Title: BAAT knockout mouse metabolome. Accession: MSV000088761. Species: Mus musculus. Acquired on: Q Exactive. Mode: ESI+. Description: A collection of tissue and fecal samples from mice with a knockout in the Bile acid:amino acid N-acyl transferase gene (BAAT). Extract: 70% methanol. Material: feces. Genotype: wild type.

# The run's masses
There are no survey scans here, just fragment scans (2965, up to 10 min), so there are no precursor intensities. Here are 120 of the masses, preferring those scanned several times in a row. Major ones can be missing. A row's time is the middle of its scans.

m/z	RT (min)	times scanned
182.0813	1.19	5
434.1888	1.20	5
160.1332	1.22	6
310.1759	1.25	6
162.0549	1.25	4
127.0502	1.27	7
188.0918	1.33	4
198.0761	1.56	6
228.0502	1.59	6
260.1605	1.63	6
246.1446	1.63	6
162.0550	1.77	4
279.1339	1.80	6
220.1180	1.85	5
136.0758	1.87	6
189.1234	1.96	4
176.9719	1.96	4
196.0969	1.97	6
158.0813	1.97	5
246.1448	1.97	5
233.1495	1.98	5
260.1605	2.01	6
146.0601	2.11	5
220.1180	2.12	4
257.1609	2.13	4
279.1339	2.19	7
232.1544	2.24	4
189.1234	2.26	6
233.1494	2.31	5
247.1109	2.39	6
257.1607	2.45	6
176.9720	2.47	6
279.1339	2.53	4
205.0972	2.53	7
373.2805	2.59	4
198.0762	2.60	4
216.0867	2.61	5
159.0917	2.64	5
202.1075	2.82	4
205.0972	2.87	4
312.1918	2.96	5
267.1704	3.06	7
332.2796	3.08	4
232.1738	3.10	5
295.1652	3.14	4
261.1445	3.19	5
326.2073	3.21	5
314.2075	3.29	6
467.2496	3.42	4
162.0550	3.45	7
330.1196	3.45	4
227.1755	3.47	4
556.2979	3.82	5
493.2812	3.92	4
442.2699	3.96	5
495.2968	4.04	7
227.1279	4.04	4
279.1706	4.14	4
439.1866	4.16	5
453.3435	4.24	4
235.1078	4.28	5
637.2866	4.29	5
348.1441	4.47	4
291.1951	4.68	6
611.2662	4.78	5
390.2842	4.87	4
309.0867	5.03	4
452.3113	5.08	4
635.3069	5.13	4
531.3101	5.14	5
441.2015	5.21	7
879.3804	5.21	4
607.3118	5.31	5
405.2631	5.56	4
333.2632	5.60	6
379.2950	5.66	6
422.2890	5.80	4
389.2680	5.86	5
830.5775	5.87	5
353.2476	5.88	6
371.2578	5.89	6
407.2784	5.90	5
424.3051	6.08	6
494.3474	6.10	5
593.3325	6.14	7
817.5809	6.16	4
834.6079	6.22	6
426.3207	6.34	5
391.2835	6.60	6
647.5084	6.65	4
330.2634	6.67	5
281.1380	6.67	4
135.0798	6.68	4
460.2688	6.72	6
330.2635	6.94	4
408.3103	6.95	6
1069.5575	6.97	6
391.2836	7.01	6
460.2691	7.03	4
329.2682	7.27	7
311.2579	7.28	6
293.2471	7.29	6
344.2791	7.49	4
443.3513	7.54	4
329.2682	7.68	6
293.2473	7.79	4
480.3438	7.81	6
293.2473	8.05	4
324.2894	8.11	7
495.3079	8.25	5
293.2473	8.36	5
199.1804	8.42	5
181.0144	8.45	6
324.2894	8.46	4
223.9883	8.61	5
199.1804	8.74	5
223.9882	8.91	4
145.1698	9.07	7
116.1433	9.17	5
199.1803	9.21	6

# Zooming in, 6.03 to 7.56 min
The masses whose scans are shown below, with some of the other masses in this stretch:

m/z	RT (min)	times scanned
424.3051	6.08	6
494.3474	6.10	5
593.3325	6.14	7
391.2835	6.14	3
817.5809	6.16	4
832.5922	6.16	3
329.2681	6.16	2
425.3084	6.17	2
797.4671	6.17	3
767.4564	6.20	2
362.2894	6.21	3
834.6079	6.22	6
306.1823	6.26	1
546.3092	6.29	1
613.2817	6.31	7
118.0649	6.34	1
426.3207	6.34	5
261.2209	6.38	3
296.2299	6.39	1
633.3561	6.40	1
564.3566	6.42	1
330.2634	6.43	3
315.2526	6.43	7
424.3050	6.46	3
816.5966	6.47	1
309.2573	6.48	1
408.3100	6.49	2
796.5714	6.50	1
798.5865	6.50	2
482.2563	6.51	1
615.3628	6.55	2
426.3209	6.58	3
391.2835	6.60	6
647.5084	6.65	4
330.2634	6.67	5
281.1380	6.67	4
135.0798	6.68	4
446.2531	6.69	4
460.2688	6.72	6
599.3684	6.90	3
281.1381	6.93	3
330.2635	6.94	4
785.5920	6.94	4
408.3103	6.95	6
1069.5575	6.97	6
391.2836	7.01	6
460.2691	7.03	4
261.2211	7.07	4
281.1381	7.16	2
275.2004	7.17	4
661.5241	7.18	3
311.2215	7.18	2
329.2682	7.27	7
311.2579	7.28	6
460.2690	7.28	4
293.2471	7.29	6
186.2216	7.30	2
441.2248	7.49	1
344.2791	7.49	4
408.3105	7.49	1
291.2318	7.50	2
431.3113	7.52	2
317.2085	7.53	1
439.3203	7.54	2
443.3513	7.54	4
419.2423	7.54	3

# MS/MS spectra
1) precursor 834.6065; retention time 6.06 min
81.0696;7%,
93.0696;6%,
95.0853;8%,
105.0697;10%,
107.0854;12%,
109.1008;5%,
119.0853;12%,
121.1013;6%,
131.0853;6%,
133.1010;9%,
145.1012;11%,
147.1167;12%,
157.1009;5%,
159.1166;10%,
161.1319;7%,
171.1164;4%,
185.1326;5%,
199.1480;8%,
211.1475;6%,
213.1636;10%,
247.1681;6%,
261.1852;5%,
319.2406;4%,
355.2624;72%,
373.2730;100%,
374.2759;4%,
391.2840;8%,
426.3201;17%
[2M+NH4]+ of C24H40O5; best candidate, uncertain: cholic acid, CC(CCC(=O)O)C1CCC2C3C(O)CC4CC(O)CCC4(C)C3CC(O)C12C. Class: Steroids and steroid derivatives. Another ion of the same compound would help confirm this.

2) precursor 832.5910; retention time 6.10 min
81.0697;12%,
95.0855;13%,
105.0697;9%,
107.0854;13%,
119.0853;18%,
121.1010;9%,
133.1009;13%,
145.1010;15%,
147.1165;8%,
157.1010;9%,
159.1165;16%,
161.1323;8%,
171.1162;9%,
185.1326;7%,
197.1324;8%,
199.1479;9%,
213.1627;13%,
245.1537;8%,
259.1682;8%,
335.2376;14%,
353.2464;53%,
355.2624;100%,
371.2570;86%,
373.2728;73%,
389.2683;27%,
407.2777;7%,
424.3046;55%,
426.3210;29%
Assigned product ions: 426.3210 C24H44NO5+, 424.3046 C24H42NO5+, 373.2728 C24H37O3+, 371.2570 C24H35O3+, 355.2624 C24H35O2+, 353.2464 C24H33O2+. Ion formula probably C48H82NO10+. Class: Steroids and steroid derivatives.

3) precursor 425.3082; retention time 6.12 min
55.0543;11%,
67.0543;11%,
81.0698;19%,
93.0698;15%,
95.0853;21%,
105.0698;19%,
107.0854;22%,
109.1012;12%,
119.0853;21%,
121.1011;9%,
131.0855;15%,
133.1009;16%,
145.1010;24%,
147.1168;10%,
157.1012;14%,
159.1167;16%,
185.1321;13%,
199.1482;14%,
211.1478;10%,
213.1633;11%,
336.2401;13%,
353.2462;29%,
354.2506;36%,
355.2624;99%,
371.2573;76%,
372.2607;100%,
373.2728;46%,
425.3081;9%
Ion formula C24H42NO5+; adduct and structure open. Class: Steroids and steroid derivatives. The selected precursor is its M+1 isotope peak.

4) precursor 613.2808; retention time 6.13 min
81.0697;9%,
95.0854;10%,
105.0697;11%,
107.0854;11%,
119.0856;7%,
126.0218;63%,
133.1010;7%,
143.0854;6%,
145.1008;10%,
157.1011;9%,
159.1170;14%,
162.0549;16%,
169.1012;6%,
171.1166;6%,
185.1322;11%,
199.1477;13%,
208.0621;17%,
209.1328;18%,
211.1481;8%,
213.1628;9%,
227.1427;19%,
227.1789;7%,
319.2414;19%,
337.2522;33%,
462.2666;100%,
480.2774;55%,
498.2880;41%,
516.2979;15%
Assigned product ions: 516.2979 C26H46NO7S+, 227.1427 C16H19O+, 209.1328 C16H17+, 162.0549 C9H8NO2+, 159.1170 C12H15+, 126.0218 C2H8NO3S+. Ion formula C26H49N2O10S2+; adduct and structure open. Class: Steroids and steroid derivatives.

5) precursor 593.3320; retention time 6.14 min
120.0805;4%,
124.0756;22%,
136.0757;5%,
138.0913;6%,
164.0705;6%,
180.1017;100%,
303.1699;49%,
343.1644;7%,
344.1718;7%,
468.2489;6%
Peaks explained: 303.1699 C17H23N2O3+, 180.1017 C10H14NO2+. Likely Urobilinogen, CCC1=C(C)C(Cc2[nH]c(Cc3[nH]c(CC4NC(=O)C(C)=C4CC)c(C)c3CCC(=O)O)c(CCC(=O)O)c2C)NC1=O (C33H44N4O6, [M+H]+). Class: Tetrapyrroles and derivatives.
Structure candidates for C33H44N4O6 [M+H]+, most likely first: Urobilinogen, CCC1=C(C)C(Cc2[nH]c(Cc3[nH]c(CC4NC(=O)C(C)=C4CC)c(C)c3CCC(=O)O)c(CCC(=O)O)c2C)NC1=O, p=71%; CCC1=C(C)C(Cc2[nH]c(Cc3[nH]c(CC4NC(=O)C(CC)=C4C)c(C)c3CCC(=O)O)c(CCC(=O)O)c2C)NC1=O, p=6%; not listed, p=23%

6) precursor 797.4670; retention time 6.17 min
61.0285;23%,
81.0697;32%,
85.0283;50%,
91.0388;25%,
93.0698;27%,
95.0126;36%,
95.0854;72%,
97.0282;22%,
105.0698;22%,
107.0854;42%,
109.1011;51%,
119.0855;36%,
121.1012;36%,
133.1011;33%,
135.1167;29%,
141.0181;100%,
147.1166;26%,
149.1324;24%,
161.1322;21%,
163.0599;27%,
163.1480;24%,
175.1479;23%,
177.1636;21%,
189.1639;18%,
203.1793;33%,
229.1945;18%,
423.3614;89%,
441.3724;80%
Assigned ions: 441.3724 C30H49O2+, 423.3614 C30H47O+, 141.0181 C6H5O4+, 109.1011 C8H13+, 95.0854 C7H11+, 85.0283 C4H5O2+. [M+H]+ of C42H68O14; a weak lead is Soyasaponin III, CC1(C)CC(O)C2(C)CCC3(C)C(=CCC4C5(C)CCC(OC6OC(C(=O)O)C(O)C(O)C6OC6OC(CO)C(O)C(O)C6O)C(C)(CO)C5CCC43C)C2C1 or something close to it.
Structure candidates for C42H68O14 [M+H]+, most likely first: Soyasaponin III, CC1(C)CC(O)C2(C)CCC3(C)C(=CCC4C5(C)CCC(OC6OC(C(=O)O)C(O)C(O)C6OC6OC(CO)C(O)C(O)C6O)C(C)(CO)C5CCC43C)C2C1, p=29%; not listed, p=71%

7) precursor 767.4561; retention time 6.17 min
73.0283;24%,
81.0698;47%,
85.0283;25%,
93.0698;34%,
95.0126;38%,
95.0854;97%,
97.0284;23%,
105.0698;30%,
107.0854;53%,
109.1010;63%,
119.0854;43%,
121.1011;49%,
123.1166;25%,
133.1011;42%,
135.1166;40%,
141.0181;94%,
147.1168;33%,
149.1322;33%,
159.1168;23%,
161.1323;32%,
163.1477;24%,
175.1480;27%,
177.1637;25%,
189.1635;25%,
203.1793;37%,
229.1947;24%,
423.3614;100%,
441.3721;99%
Assigned product ions: 441.3721 C30H49O2+, 423.3614 C30H47O+, 141.0181 C6H5O4+, 109.1010 C8H13+, 107.0854 C8H11+, 95.0854 C7H11+. [M+H]+ of C41H66O13; probably Soyasaponin IV, CC1(C)CC(O)C2(C)CCC3(C)C(=CCC4C5(C)CCC(OC6OC(C(=O)O)C(O)C(O)C6OC6OCC(O)C(O)C6O)C(C)(CO)C5CCC43C)C2C1 or a near isomer. Class: Prenol lipids.
Structure candidates for C41H66O13 [M+H]+, most likely first: Soyasaponin IV, CC1(C)CC(O)C2(C)CCC3(C)C(=CCC4C5(C)CCC(OC6OC(C(=O)O)C(O)C(O)C6OC6OCC(O)C(O)C6O)C(C)(CO)C5CCC43C)C2C1, p=18%; not listed, p=82%

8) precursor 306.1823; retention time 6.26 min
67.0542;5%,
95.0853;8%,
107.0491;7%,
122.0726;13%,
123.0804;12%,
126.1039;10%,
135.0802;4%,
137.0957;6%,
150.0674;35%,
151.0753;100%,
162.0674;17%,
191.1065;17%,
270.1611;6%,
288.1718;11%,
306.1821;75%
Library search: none. Candidate ion formulas, none certain: C16H24N3O3+ 0.50. The first would be C16H23N3O3 as [M+H]+. If C16H24N3O3+: peaks explained: 288.1718 C16H22N3O2+, 191.1065 C12H15O2+, 151.0753 C9H11O2+, 123.0804 C8H11O+, 107.0491 C7H7O+, 95.0853 C7H11+. Neutral losses: H2O to 288.1718.

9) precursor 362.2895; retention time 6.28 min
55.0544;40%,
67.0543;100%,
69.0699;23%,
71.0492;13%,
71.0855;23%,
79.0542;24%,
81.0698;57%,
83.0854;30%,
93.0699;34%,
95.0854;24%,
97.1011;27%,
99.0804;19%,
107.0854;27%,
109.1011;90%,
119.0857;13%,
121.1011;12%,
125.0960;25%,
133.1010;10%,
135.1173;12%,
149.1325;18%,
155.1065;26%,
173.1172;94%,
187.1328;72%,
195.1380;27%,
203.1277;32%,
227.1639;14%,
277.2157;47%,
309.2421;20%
Fragments: 173.1172 C9H17O3+, 109.1011 C8H13+, 67.0543 C5H7+. Likely formula C19H36O5 ([M+NH4]+, ion C19H40NO5+). Class: Fatty Acyls.

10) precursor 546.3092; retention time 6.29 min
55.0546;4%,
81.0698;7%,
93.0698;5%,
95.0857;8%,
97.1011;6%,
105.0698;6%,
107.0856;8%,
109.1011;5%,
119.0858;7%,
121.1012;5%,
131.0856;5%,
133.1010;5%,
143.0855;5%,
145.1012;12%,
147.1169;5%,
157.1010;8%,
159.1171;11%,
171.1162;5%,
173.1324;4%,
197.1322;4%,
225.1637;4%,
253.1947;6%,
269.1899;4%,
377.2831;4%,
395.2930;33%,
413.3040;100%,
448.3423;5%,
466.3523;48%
Assigned product ions: 466.3523 C27H48NO5+, 159.1171 C12H15+, 145.1012 C11H13+, 107.0856 C8H11+. Ion formula C27H48NO8S+; adduct and structure open.

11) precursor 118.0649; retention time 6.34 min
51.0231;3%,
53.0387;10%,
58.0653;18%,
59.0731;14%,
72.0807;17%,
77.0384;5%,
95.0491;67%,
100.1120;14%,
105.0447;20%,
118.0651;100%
Fragment formulas: 77.0384 C6H5+, 53.0387 C4H5+. Ion formula C8H8N+; adduct and structure open.

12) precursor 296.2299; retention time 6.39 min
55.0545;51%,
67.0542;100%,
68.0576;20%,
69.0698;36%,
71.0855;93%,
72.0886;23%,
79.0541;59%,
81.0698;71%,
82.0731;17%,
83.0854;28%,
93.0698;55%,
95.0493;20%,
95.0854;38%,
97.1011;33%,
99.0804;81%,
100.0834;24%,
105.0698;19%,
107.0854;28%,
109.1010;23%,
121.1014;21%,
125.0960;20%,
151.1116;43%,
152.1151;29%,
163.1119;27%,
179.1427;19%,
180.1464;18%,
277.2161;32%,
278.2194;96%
Tentatively the lipid FA 18:3;O (C18H30O3, [M+H]+). The selected precursor is its M+1 isotope peak.

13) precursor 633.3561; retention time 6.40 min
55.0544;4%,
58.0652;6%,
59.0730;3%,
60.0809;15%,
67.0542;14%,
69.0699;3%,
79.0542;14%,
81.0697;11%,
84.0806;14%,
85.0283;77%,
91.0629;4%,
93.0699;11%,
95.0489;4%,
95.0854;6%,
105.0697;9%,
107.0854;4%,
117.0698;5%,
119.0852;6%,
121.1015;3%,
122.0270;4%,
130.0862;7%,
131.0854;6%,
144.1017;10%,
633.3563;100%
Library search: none. Candidate ion formulas, none certain: C34H53N2O7S+ 0.28. Fragments with one fitting formula: 85.0283 C4H5O2+, 84.0806 C5H10N+, 79.0542 C6H7+, 67.0542 C5H7+, 60.0809 C3H10N+.

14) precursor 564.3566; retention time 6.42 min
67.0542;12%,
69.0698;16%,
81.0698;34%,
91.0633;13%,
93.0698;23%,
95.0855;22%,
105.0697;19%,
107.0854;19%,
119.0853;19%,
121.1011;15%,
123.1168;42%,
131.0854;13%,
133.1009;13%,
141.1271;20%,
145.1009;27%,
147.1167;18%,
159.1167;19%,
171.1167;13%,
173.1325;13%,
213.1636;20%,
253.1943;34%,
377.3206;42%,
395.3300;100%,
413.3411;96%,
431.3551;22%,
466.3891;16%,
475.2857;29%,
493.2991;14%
Fragments: 475.2857 C28H43O4S+, 253.1943 C19H25+, 145.1009 C11H13+, 123.1168 C9H15+, 93.0698 C7H9+, 81.0698 C6H9+. Likely formula C28H50O8S ([M+NH4]+, ion C28H54NO8S+). Class: Steroids and steroid derivatives.
Structure candidates for C28H50O8S [M+NH4]+, most likely first: CC(CCC(C)(O)C(C)(C)OS(=O)(=O)O)C1CCC2C3C(O)CC4CC(O)CCC4(C)C3CC(O)C12C (in silico), p=13%; not listed, p=87%

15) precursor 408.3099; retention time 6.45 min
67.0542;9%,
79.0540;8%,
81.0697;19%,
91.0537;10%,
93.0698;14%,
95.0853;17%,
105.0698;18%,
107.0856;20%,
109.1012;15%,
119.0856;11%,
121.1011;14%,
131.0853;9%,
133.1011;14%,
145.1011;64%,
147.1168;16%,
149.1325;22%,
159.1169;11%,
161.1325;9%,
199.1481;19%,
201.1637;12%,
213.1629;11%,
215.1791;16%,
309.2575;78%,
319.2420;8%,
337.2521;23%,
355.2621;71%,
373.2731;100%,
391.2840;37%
Peaks explained: 373.2731 C24H37O3+, 309.2575 C23H33+. C24H38O4, seen as [M+NH4]+. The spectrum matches 12-Ketolithocholic acid, CC(CCC(=O)O)C1CCC2C3CCC4CC(O)CCC4(C)C3CC(=O)C12C (MSI level 2). Belongs to Lipids and lipid-like molecules > Steroids and steroid derivatives.

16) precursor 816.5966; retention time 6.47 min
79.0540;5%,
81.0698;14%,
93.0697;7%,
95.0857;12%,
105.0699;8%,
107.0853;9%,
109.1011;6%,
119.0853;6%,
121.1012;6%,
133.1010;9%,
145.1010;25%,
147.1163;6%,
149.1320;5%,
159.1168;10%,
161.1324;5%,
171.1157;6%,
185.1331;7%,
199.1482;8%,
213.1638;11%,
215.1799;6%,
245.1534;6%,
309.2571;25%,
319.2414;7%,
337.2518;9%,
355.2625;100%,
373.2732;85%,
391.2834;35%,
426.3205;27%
Ion formula probably C48H82NO9+. Another ion of the same compound would help confirm this.

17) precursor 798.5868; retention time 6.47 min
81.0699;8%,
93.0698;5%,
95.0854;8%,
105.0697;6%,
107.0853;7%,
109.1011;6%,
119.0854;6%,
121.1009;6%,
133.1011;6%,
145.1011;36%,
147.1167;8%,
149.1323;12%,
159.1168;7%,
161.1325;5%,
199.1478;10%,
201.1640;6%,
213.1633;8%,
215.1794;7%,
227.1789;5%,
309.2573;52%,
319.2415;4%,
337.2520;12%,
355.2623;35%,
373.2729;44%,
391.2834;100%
Comes out with scan 15, and the two masses fit one molecule, C24H38O4, as [M+NH4]+ there and [2M+NH4]+ here. [2M+NH4]+ of C24H38O4; probably 12-Ketolithocholic acid, CC(CCC(=O)O)C1CCC2C3CCC4CC(O)CCC4(C)C3CC(=O)C12C or a near isomer. Class: Steroids and steroid derivatives. Another ion of the same compound would help confirm this.

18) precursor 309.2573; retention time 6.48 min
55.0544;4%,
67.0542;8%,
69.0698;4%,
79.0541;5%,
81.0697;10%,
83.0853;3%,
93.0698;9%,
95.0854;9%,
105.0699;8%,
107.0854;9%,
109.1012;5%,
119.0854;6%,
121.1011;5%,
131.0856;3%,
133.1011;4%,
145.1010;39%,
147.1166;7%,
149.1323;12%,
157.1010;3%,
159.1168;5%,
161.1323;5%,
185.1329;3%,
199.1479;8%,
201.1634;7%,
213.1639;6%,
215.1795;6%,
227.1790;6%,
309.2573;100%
Assigned ions: 149.1323 C11H17+, 145.1010 C11H13+. Ion formula probably C23H33+. Possibly formed in the source.

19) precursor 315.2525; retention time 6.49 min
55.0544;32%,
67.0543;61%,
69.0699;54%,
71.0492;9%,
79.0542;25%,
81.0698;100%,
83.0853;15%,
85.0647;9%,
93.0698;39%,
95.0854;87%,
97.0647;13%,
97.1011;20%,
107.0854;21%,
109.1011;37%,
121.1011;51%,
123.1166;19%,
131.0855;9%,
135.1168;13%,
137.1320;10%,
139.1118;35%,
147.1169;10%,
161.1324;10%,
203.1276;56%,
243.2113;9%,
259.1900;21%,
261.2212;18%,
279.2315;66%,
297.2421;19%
Assigned ions: 279.2315 C18H31O2+, 203.1276 C10H19O4+, 95.0854 C7H11+, 81.0698 C6H9+, 69.0699 C5H9+, 67.0543 C5H7+. Tentatively the lipid FA 18:1;O2 (C18H34O4, [M+H]+).

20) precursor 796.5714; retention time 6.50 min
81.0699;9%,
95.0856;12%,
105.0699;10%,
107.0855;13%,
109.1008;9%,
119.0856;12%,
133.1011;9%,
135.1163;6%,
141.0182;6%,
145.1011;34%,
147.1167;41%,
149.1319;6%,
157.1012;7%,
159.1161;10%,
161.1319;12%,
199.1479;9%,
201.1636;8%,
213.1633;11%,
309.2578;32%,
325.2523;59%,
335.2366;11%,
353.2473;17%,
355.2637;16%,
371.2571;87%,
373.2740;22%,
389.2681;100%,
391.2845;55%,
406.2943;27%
Assigned product ions: 389.2681 C24H37O4+, 371.2571 C24H35O3+, 325.2523 C23H33O+. Ion formula probably C48H78NO8+.

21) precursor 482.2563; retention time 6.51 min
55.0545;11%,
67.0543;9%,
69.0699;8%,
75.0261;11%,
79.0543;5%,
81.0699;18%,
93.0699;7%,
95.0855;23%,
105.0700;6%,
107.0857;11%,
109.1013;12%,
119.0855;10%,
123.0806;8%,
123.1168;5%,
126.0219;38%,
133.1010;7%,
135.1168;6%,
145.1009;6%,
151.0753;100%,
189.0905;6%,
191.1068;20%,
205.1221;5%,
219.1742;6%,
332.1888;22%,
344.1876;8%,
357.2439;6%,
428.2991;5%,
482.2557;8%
Assigned ions: 151.0753 C9H11O2+, 126.0219 C2H8NO3S+, 95.0855 C7H11+. Likely formula C25H39NO6S ([M+H]+, ion C25H40NO6S+).
Structure candidates for C25H39NO6S [M+H]+, most likely first: CC(=CCCC1(C)CCc2cc(O)c(C)c(C)c2O1)CCCC(C)C(=O)NCCS(=O)(=O)O (in silico), p=15%; not listed, p=85%

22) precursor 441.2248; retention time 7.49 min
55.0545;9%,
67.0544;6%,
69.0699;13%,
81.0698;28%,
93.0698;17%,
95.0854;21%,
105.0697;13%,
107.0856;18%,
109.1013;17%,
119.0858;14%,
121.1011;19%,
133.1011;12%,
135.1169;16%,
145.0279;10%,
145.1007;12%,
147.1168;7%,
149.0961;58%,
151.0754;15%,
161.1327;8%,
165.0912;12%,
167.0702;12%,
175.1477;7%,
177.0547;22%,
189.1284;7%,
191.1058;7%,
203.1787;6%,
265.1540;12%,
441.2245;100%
Likely formula C24H34O6 ([M+Na]+, ion C24H34NaO6+). A better scan would help confirm this.

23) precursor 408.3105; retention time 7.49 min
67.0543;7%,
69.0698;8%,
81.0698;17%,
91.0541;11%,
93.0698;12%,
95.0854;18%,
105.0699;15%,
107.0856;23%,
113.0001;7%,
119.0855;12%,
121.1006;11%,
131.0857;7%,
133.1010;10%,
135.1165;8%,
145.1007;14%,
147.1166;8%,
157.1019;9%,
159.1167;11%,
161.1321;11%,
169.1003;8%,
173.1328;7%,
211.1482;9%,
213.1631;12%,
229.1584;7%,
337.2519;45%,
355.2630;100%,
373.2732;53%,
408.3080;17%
Assigned ions: 373.2732 C24H37O3+, 355.2630 C24H35O2+. Likely formula C24H38O4 ([M+NH4]+, ion C24H42NO4+). Class: Steroids and steroid derivatives.
Structure candidates for C24H38O4 [M+NH4]+, most likely first: 12alpha-hydroxy-3-oxo-5beta-cholan-24-oate, CC(CCC(=O)O)C1CCC2C3CCC4CC(=O)CCC4(C)C3CC(O)C12C, p=21%; 7alpha-hydroxy-3-oxo-5beta-cholan-24-oate, CC(CCC(=O)O)C1CCC2C3C(O)CC4CC(=O)CCC4(C)C3CCC12C, p=20%; 6beta-Hydroxy-3-oxo-5beta-cholan-24-oic Acid, CC(CCC(=O)O)C1CCC2C3CC(O)C4CC(=O)CCC4(C)C3CCC12C, p=5%; not listed, p=54%

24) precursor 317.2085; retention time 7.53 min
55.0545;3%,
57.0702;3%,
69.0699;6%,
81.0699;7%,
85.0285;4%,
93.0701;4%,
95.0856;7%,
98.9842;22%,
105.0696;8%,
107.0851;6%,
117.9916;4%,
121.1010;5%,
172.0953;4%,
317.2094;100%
Likely formula C18H30O3 ([M+Na]+, ion C18H30NaO3+). Another ion of the same compound would help confirm this.

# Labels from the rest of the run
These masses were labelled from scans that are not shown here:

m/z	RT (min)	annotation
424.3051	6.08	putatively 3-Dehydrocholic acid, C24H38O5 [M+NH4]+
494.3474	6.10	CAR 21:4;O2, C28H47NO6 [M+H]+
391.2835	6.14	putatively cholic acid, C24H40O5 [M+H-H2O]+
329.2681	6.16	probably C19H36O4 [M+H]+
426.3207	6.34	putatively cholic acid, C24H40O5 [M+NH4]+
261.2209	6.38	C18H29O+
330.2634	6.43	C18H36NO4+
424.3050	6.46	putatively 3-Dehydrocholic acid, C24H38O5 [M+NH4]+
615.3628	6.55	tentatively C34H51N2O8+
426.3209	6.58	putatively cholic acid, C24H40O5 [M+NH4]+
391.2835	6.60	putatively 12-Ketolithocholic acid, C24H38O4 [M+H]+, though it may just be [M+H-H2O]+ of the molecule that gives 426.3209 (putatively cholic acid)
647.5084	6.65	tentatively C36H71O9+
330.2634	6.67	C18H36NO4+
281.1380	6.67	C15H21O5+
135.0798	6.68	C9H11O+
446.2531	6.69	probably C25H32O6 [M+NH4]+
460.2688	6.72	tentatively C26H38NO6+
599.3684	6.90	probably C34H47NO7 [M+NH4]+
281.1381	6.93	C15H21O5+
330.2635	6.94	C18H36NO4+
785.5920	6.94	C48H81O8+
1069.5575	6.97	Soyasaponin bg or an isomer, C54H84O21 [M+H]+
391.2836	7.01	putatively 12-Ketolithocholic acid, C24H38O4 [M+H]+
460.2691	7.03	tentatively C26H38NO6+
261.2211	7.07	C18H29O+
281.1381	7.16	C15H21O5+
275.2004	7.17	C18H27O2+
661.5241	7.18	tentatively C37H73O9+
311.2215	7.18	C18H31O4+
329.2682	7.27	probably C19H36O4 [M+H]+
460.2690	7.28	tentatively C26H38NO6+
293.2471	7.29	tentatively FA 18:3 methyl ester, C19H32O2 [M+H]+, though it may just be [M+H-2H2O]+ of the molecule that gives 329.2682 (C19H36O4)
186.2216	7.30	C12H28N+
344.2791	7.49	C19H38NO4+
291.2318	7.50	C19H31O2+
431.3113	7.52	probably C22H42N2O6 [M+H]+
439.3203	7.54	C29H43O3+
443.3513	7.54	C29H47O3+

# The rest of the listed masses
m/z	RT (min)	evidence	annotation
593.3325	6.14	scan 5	likely Urobilinogen, C33H44N4O6 [M+H]+
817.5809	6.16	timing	probably [2M+H]+ of the molecule that gives 391.2835 (putatively cholic acid)
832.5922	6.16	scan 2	tentatively C48H82NO10+
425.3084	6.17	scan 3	perhaps an isotope peak of C24H42NO5+
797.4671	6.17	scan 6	tentatively Soyasaponin III or an isomer, C42H68O14 [M+H]+
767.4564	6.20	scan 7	likely Soyasaponin IV or an isomer, C41H66O13 [M+H]+
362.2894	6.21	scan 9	probably C19H36O5 [M+NH4]+
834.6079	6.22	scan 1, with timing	probably [2M+NH4]+ of the molecule that gives 391.2835 (putatively cholic acid)
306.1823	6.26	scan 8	unknown
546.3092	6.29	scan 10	probably C27H48NO8S+
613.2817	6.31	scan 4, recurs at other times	C26H49N2O10S2+ (perhaps background, or a peak's tail)
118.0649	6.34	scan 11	probably C8H8N+
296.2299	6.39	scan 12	perhaps an isotope peak of C18H31O3+
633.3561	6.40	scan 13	unknown
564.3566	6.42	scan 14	probably C28H50O8S [M+NH4]+
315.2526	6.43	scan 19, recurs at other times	tentatively FA 18:1;O2, C18H34O4 [M+H]+ (perhaps background, or a peak's tail)
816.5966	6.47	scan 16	tentatively C48H82NO9+
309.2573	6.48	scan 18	tentatively C23H33+
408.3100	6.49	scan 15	putatively 12-Ketolithocholic acid, C24H38O4 [M+NH4]+
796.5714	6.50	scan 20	tentatively C48H78NO8+
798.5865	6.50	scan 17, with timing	probably [2M+NH4]+ of the molecule that gives 408.3100 (putatively 12-Ketolithocholic acid)
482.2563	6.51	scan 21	probably C25H39NO6S [M+H]+
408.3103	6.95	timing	probably [M+NH4]+ of the molecule that gives 391.2836 (putatively 12-Ketolithocholic acid)
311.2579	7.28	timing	probably [M+H-H2O]+ of the molecule that gives 329.2682 (C19H36O4)
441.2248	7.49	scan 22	probably C24H34O6 [M+Na]+
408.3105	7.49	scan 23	probably C24H38O4 [M+NH4]+
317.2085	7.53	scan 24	probably C18H30O3 [M+Na]+
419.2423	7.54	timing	probably [M+H]+ of the molecule that gives 441.2248 (C24H34O6)

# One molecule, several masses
- At 6.14 min, 3 masses probably come from one molecule, putatively cholic acid (C24H40O5): 391.2835 [M+H-H2O]+, 817.5809 [2M+H]+ and 834.6079 [2M+NH4]+.
- At 6.49 min, 2 masses probably come from one molecule, putatively 12-Ketolithocholic acid (C24H38O4): 408.3100 [M+NH4]+ and 798.5865 [2M+NH4]+.
- At 7.01 min, 2 masses probably come from one molecule, putatively 12-Ketolithocholic acid (C24H38O4): 391.2836 [M+H]+ and 408.3103 [M+NH4]+.
- At 7.27 min, 2 masses probably come from one molecule, C19H36O4: 329.2682 [M+H]+ and 311.2579 [M+H-H2O]+.
- At 7.49 min, 2 masses probably come from one molecule, C24H34O6: 441.2248 [M+Na]+ and 419.2423 [M+H]+.